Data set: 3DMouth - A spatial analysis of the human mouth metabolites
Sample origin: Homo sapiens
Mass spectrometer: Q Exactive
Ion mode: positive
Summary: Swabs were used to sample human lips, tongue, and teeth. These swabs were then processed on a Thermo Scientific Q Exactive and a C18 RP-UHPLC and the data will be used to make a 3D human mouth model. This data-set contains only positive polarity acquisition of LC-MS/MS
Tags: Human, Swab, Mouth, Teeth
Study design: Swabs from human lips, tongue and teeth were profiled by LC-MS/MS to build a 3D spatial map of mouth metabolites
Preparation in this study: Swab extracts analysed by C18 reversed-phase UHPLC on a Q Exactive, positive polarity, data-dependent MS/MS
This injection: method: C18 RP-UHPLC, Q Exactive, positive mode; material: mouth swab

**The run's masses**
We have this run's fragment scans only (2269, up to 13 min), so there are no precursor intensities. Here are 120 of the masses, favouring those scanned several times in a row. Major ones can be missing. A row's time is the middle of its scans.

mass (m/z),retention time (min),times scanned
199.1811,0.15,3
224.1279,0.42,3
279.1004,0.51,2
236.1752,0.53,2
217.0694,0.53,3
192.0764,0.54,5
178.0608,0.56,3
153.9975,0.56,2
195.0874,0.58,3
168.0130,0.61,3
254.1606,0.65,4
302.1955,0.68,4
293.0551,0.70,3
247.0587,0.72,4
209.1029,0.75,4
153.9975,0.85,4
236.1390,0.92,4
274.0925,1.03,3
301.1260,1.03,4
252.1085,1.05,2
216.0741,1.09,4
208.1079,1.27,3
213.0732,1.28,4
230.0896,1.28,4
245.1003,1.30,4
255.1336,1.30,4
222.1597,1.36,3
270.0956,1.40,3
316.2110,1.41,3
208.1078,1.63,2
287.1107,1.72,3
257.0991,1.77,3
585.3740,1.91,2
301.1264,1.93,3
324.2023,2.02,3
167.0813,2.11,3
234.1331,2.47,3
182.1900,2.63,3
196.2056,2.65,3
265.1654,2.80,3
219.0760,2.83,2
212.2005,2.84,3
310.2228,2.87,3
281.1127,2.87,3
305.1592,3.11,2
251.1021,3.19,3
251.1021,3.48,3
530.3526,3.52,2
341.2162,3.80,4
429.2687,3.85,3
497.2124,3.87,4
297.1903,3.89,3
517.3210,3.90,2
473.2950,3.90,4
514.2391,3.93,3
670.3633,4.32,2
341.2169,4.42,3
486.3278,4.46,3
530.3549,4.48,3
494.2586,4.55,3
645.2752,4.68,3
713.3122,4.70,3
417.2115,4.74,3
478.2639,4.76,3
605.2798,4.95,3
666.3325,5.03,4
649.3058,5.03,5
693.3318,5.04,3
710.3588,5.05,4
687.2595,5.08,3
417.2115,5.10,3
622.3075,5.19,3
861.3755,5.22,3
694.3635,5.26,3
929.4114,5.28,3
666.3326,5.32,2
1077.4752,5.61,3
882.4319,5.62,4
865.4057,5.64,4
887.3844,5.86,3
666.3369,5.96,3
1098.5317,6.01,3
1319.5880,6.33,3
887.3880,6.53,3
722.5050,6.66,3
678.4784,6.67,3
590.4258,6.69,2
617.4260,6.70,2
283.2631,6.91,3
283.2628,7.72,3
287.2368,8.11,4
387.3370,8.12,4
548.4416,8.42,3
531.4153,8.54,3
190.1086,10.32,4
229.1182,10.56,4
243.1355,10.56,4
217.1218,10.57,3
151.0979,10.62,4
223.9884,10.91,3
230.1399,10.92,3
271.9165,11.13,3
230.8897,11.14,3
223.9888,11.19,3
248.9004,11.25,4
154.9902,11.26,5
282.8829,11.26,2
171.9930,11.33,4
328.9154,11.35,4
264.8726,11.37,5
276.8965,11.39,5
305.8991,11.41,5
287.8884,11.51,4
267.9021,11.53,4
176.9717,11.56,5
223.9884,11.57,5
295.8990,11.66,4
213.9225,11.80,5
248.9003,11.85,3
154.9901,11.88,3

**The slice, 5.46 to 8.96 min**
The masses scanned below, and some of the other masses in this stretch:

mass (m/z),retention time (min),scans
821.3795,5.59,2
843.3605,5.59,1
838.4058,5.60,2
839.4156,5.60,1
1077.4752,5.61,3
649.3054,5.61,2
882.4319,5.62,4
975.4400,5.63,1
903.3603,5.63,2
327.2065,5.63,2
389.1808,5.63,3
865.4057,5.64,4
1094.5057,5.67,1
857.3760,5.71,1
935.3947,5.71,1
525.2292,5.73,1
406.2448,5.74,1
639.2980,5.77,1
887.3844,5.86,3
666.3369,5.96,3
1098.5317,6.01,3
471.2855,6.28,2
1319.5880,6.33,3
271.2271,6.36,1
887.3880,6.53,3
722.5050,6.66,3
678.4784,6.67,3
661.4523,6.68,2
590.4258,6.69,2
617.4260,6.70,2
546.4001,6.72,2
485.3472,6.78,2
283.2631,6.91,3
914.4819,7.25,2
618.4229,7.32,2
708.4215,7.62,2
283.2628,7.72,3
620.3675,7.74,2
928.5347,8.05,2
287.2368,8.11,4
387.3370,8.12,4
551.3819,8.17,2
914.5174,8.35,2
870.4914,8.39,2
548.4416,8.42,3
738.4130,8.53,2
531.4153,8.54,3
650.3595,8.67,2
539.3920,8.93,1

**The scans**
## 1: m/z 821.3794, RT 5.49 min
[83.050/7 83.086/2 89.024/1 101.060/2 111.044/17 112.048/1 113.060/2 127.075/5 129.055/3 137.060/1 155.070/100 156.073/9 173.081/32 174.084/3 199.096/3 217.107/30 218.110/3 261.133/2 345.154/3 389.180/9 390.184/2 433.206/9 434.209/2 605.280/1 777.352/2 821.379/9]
Tentative composition C38H61O19+. (p = 0.58).
Assigned peaks: m/z 83.050 C5H7O+; m/z 111.044 C6H7O2+; m/z 127.075 C7H11O2+; m/z 173.081 C8H13O4+; m/z 217.107 C10H17O5+; m/z 389.180 C18H29O9+; m/z 821.379 precursor
Ranked candidates for C38H60O19 [M+H]+: O=C1CCCCC(=O)OCCOCCOC(=O)CCCCC(=O)OCCOC(=O)CCCCC(=O)OCCOCCOC(=O)CCCCC(=O)OCCOCCO1 (in silico) (18%); other (82%)

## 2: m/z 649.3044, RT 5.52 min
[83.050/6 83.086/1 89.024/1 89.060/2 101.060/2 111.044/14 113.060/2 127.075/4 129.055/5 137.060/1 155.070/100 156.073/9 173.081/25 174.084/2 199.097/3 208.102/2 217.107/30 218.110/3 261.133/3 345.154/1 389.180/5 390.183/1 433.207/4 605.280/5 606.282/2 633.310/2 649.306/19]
Tentative composition C30H49O15+. (p = 0.66).
Assigned peaks: m/z 83.050 C5H7O+; m/z 111.044 C6H7O2+; m/z 127.075 C7H11O2+; m/z 129.055 C6H9O3+; m/z 173.081 C8H13O4+; m/z 217.107 C10H17O5+; m/z 389.180 C18H29O9+; m/z 605.280 C28H45O14+ (loss of C2H4O); m/z 649.306 precursor
Ranked candidates for C30H48O15 [M+H]+: O=C1CCCCC(=O)OCCOCCOC(=O)CCCCC(=O)OCCOCCOC(=O)CCCCC(=O)OCCOCCO1 (in silico) (22%); other (78%)

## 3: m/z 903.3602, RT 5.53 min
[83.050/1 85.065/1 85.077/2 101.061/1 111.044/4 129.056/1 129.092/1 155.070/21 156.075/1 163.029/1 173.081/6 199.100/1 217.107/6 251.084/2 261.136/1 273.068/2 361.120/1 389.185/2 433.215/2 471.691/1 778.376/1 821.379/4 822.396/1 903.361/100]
Likely formula C40H64O20 ([M+K]+, ion C40H64KO20+). Another ion of the same compound would help confirm this. (p = 0.80).
Assigned peaks: m/z 83.050 C5H7O+; m/z 111.044 C6H7O2+; m/z 173.081 C8H13O4+; m/z 217.107 C10H17O5+; m/z 389.185 C24H30KO2+; m/z 903.361 precursor

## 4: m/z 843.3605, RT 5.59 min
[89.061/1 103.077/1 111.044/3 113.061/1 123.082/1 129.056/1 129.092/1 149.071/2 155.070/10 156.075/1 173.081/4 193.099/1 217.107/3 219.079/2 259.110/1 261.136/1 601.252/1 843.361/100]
Likely formula C38H60O19 ([M+Na]+, ion C38H60NaO19+). Another ion of the same compound would help confirm this. (p = 0.76).
Assigned peaks: m/z 89.061 C4H9O2+; m/z 103.077 C5H11O2+; m/z 111.044 C6H7O2+; m/z 113.061 C6H9O2+; m/z 123.082 C8H11O+; m/z 129.056 C6H9O3+; m/z 129.092 C7H13O2+; m/z 173.081 C8H13O4+; m/z 261.136 C12H21O6+; m/z 843.361 precursor

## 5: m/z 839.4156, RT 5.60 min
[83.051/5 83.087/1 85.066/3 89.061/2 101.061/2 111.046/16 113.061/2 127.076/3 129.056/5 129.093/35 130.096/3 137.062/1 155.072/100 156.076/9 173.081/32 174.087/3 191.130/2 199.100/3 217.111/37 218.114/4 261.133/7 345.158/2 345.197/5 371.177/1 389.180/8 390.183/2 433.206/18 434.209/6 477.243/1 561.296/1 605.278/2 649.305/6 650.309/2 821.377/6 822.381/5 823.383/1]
Small ions: 129.093 C7H13O2+, 111.046 C6H7O2+, 83.051 C5H7O+.

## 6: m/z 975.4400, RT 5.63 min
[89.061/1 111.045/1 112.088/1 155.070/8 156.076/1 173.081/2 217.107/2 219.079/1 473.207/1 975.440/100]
Tentative composition C44H72NaO22+. Another ion of the same compound would help confirm this. (p = 0.63).
Assigned peaks: m/z 89.061 C4H9O2+; m/z 111.045 C6H7O2+; m/z 173.081 C8H13O4+; m/z 975.440 precursor

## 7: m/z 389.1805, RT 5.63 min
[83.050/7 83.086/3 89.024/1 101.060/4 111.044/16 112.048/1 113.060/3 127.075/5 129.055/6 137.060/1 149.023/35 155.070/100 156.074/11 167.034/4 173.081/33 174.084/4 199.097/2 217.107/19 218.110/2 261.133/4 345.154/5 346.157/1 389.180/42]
Tentatively 1,4,7,14,17-pentaoxacyclotricosane-8,13,18,23-tetrone, O=C1CCCCC(=O)OCCOC(=O)CCCCC(=O)OCCOCCO1 (C18H28O9, [M+H]+). (p = 0.65).
Assigned peaks: m/z 83.050 C5H7O+; m/z 101.060 C5H9O2+; m/z 111.044 C6H7O2+; m/z 127.075 C7H11O2+; m/z 129.055 C6H9O3+; m/z 149.023 C8H5O3+; m/z 173.081 C8H13O4+; m/z 217.107 C10H17O5+; m/z 261.133 C12H21O6+; m/z 345.154 C16H25O8+ (loss of C2H4O); m/z 389.180 precursor
Ranked candidates for C18H28O9 [M+H]+: 1,4,7,14,17-pentaoxacyclotricosane-8,13,18,23-tetrone, O=C1CCCCC(=O)OCCOC(=O)CCCCC(=O)OCCOCCO1 (65%); other (35%)

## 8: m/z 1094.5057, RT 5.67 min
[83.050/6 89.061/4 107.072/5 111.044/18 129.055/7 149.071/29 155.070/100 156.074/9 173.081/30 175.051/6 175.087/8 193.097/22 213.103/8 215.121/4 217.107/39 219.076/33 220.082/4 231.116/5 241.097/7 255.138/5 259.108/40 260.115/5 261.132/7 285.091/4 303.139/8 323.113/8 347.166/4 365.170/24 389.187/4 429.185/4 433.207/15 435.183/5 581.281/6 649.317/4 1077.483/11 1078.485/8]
Losses from the precursor: NH3 to 1077.483. Small ions: 83.050 C5H7O+.

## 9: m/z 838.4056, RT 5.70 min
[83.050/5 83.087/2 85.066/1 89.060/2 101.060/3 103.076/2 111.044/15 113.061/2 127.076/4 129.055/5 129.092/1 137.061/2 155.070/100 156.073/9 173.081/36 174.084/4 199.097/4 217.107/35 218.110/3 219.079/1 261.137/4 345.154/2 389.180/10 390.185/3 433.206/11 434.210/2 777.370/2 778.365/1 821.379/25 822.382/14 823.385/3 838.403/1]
Appears at about the same time as scan 4, and together they fit one molecule, C38H60O19, as [M+Na]+ there and [M+NH4]+ here. The ion is then C38H64NO19+.
Assigned peaks: m/z 83.050 C5H7O+; m/z 111.044 C6H7O2+; m/z 129.055 C6H9O3+; m/z 173.081 C8H13O4+; m/z 199.097 C10H15O4+; m/z 217.107 C10H17O5+; m/z 389.180 C18H29O9+; m/z 433.206 C20H33O10+; m/z 821.379 C38H61O19+ (loss of NH3); m/z 822.382 C37H60NO19+ (loss of CH4); m/z 838.403 precursor

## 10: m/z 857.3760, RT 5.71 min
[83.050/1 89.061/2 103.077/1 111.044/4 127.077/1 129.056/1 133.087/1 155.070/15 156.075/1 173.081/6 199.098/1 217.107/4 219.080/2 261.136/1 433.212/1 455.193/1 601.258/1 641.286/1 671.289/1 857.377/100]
Small ions: 103.077 C5H11O2+, 89.061 C4H9O2+.

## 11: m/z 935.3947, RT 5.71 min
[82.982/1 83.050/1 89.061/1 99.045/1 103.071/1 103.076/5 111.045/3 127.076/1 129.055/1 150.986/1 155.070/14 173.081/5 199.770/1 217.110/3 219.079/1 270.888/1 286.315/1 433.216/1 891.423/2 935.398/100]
Small ions: 111.045 C6H7O2+, 89.061 C4H9O2+.

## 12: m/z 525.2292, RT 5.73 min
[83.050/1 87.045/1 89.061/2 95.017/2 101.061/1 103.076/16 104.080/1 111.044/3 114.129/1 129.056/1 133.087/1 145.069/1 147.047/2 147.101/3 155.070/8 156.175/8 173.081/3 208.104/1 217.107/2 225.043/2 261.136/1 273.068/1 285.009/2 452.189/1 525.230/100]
Likely formula C24H38O11 ([M+Na]+, ion C24H38NaO11+). Another ion of the same compound would help confirm this. (p = 0.80).
Assigned peaks: m/z 87.045 C4H7O2+; m/z 89.061 C4H9O2+; m/z 103.076 C5H11O2+; m/z 111.044 C6H7O2+; m/z 129.056 C6H9O3+; m/z 147.101 C7H15O3+; m/z 173.081 C8H13O4+; m/z 525.230 precursor

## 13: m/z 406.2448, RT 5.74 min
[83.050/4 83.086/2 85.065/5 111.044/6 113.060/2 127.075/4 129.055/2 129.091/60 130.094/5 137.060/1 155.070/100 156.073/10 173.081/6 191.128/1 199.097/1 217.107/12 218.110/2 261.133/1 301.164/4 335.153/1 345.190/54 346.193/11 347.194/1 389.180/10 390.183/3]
Candidate ion formulas, none certain: C19H36NO8+ 0.25.

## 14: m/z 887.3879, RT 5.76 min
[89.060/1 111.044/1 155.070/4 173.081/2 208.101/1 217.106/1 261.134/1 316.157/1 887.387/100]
Likely formula C40H64O20 ([M+Na]+, ion C40H64NaO20+). Another ion of the same compound would help confirm this. (p = 0.85).
Assigned peaks: m/z 89.060 C4H9O2+; m/z 111.044 C6H7O2+; m/z 173.081 C8H13O4+; m/z 887.387 precursor

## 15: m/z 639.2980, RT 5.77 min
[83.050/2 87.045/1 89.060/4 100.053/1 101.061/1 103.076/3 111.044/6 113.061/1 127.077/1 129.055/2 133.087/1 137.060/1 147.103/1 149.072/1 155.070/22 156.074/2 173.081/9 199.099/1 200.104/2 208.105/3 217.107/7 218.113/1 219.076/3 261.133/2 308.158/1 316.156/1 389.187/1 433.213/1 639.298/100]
Small ions: 101.061 C5H9O2+, 89.060 C4H9O2+.

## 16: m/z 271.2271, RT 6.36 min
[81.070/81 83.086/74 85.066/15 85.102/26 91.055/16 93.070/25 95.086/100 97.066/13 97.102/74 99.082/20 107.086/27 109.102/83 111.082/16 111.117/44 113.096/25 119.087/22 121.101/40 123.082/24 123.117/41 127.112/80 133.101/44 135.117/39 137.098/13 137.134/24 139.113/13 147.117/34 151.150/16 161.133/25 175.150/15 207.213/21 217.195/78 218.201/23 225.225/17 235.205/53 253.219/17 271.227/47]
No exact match. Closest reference: 12-Hydroxy lauric acid, O=C(O)CCCCCCCCCCCO ([M+H]+ 217.1798), shifted by +54.0470 (+C4H6). Formula C16H30O3, [M+H]+. The link is tentative.
Assigned peaks: m/z 81.070 C6H9+; m/z 83.086 C6H11+; m/z 85.066 C5H9O+; m/z 85.102 C6H13+; m/z 93.070 C7H9+; m/z 95.086 C7H11+; m/z 97.066 C6H9O+; m/z 97.102 C7H13+; m/z 99.082 C6H11O+; m/z 107.086 C8H11+; m/z 109.102 C8H13+; m/z 111.082 C7H11O+; m/z 111.117 C8H15+; m/z 113.096 C7H13O+; m/z 121.101 C9H13+; m/z 123.117 C9H15+; m/z 127.112 C8H15O+; m/z 135.117 C10H15+; m/z 137.098 C9H13O+; m/z 137.134 C10H17+; m/z 139.113 C9H15O+; m/z 147.117 C11H15+; m/z 175.150 C13H19+; m/z 217.195 C16H25+ (loss of 3 H2O); m/z 235.205 C16H27O+ (loss of 2 H2O); m/z 271.227 precursor

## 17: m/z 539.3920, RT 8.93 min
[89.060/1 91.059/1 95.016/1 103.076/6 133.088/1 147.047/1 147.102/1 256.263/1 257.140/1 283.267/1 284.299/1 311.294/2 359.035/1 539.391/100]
Likely formula C29H56O7 ([M+Na]+, ion C29H56NaO7+). (p = 0.91). Class: Fatty Acyls. Another ion of the same compound would help confirm this.
Assigned peaks: m/z 103.076 C5H11O2+; m/z 147.102 C7H15O3+; m/z 257.140 C13H21O5+; m/z 311.294 C20H39O2+; m/z 539.391 precursor

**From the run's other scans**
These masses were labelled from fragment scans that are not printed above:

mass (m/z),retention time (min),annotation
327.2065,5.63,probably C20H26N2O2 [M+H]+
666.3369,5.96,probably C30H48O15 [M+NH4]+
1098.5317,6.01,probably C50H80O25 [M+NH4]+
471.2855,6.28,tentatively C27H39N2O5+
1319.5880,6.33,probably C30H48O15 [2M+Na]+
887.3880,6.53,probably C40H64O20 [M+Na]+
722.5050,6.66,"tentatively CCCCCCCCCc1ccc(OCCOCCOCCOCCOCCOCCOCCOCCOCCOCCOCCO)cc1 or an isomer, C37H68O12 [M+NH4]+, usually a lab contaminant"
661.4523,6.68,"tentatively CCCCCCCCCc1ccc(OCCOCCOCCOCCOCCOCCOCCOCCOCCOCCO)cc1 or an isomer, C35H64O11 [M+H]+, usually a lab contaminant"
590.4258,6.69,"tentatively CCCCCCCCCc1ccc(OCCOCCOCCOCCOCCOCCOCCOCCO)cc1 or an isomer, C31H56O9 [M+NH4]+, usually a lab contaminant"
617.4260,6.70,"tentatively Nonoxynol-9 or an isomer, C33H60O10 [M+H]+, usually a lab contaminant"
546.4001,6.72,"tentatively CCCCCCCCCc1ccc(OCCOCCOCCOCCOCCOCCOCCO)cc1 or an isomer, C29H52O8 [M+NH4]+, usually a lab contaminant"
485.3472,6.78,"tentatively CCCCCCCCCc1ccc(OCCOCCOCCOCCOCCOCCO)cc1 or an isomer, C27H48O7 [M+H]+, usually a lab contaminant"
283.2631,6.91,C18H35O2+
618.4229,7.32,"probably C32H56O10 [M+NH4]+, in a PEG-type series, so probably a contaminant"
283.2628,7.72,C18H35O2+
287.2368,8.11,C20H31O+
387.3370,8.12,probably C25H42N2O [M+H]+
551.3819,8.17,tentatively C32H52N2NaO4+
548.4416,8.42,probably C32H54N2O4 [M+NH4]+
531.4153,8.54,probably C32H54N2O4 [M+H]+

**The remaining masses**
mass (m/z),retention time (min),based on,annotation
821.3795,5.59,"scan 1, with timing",probably [M+H]+ of the molecule that gives 838.4058 (C38H60O19)
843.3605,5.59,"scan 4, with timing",probably [M+Na]+ of the molecule that gives 838.4058 (C38H60O19)
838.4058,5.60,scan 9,probably C38H60O19 [M+NH4]+
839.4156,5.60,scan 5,unlabelled
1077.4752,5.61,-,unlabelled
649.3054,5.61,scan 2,tentatively C30H49O15+
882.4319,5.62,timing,probably [M+NH4]+ of the molecule that gives 903.3603 (C40H64O20)
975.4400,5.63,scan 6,"tentatively C44H72NaO22+, in a PEG-type series, so probably a contaminant"
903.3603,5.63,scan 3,probably C40H64O20 [M+K]+
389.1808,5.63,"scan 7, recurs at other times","tentatively 1,4,7,14,17-pentaoxacyclotricosane-8,13,18,23-tetrone, C18H28O9 [M+H]+, usually a lab contaminant (perhaps background, or a peak's tail)"
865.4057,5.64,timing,probably [M+H]+ of the molecule that gives 903.3603 (C40H64O20)
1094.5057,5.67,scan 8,unlabelled
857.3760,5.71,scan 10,unlabelled
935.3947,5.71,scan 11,unlabelled
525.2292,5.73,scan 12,probably C24H38O11 [M+Na]+
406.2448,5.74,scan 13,unlabelled
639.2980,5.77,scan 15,unlabelled
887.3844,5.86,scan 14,"probably C40H64O20 [M+Na]+, in a PEG-type series, so probably a contaminant"
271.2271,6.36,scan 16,probably C16H30O3 [M+H]+
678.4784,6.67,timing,"probably [M+NH4]+ of the molecule that gives 661.4523 (C35H64O11), usually a lab contaminant"
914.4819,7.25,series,"likely a PEG-type polymer or detergent, in a series with steps of C2H4O"
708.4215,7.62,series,"likely a PEG-type polymer or detergent, in a series with steps of C2H4O"
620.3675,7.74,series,"likely a PEG-type polymer or detergent, in a series with steps of C2H4O"
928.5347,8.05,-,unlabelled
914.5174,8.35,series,"likely a PEG-type polymer or detergent, in a series with steps of C2H4O"
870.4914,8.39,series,"likely a PEG-type polymer or detergent, in a series with steps of C2H4O"
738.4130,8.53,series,"likely a PEG-type polymer or detergent, in a series with steps of C2H4O"
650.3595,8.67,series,"likely a PEG-type polymer or detergent, in a series with steps of C2H4O"
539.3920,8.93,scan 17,probably C29H56O7 [M+Na]+

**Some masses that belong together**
- At 5.60 min, 3 masses probably come from one molecule, C38H60O19: 838.4058 [M+NH4]+, 821.3795 [M+H]+ and 843.3605 [M+Na]+.
- At 5.63 min, 3 masses probably come from one molecule, C40H64O20: 903.3603 [M+K]+, 865.4057 [M+H]+ and 882.4319 [M+NH4]+.
- At 6.68 min, 2 masses probably come from one molecule, tentatively CCCCCCCCCc1ccc(OCCOCCOCCOCCOCCOCCOCCOCCOCCOCCO)cc1 or an isomer (C35H64O11), usually a lab contaminant: 661.4523 [M+H]+ and 678.4784 [M+NH4]+.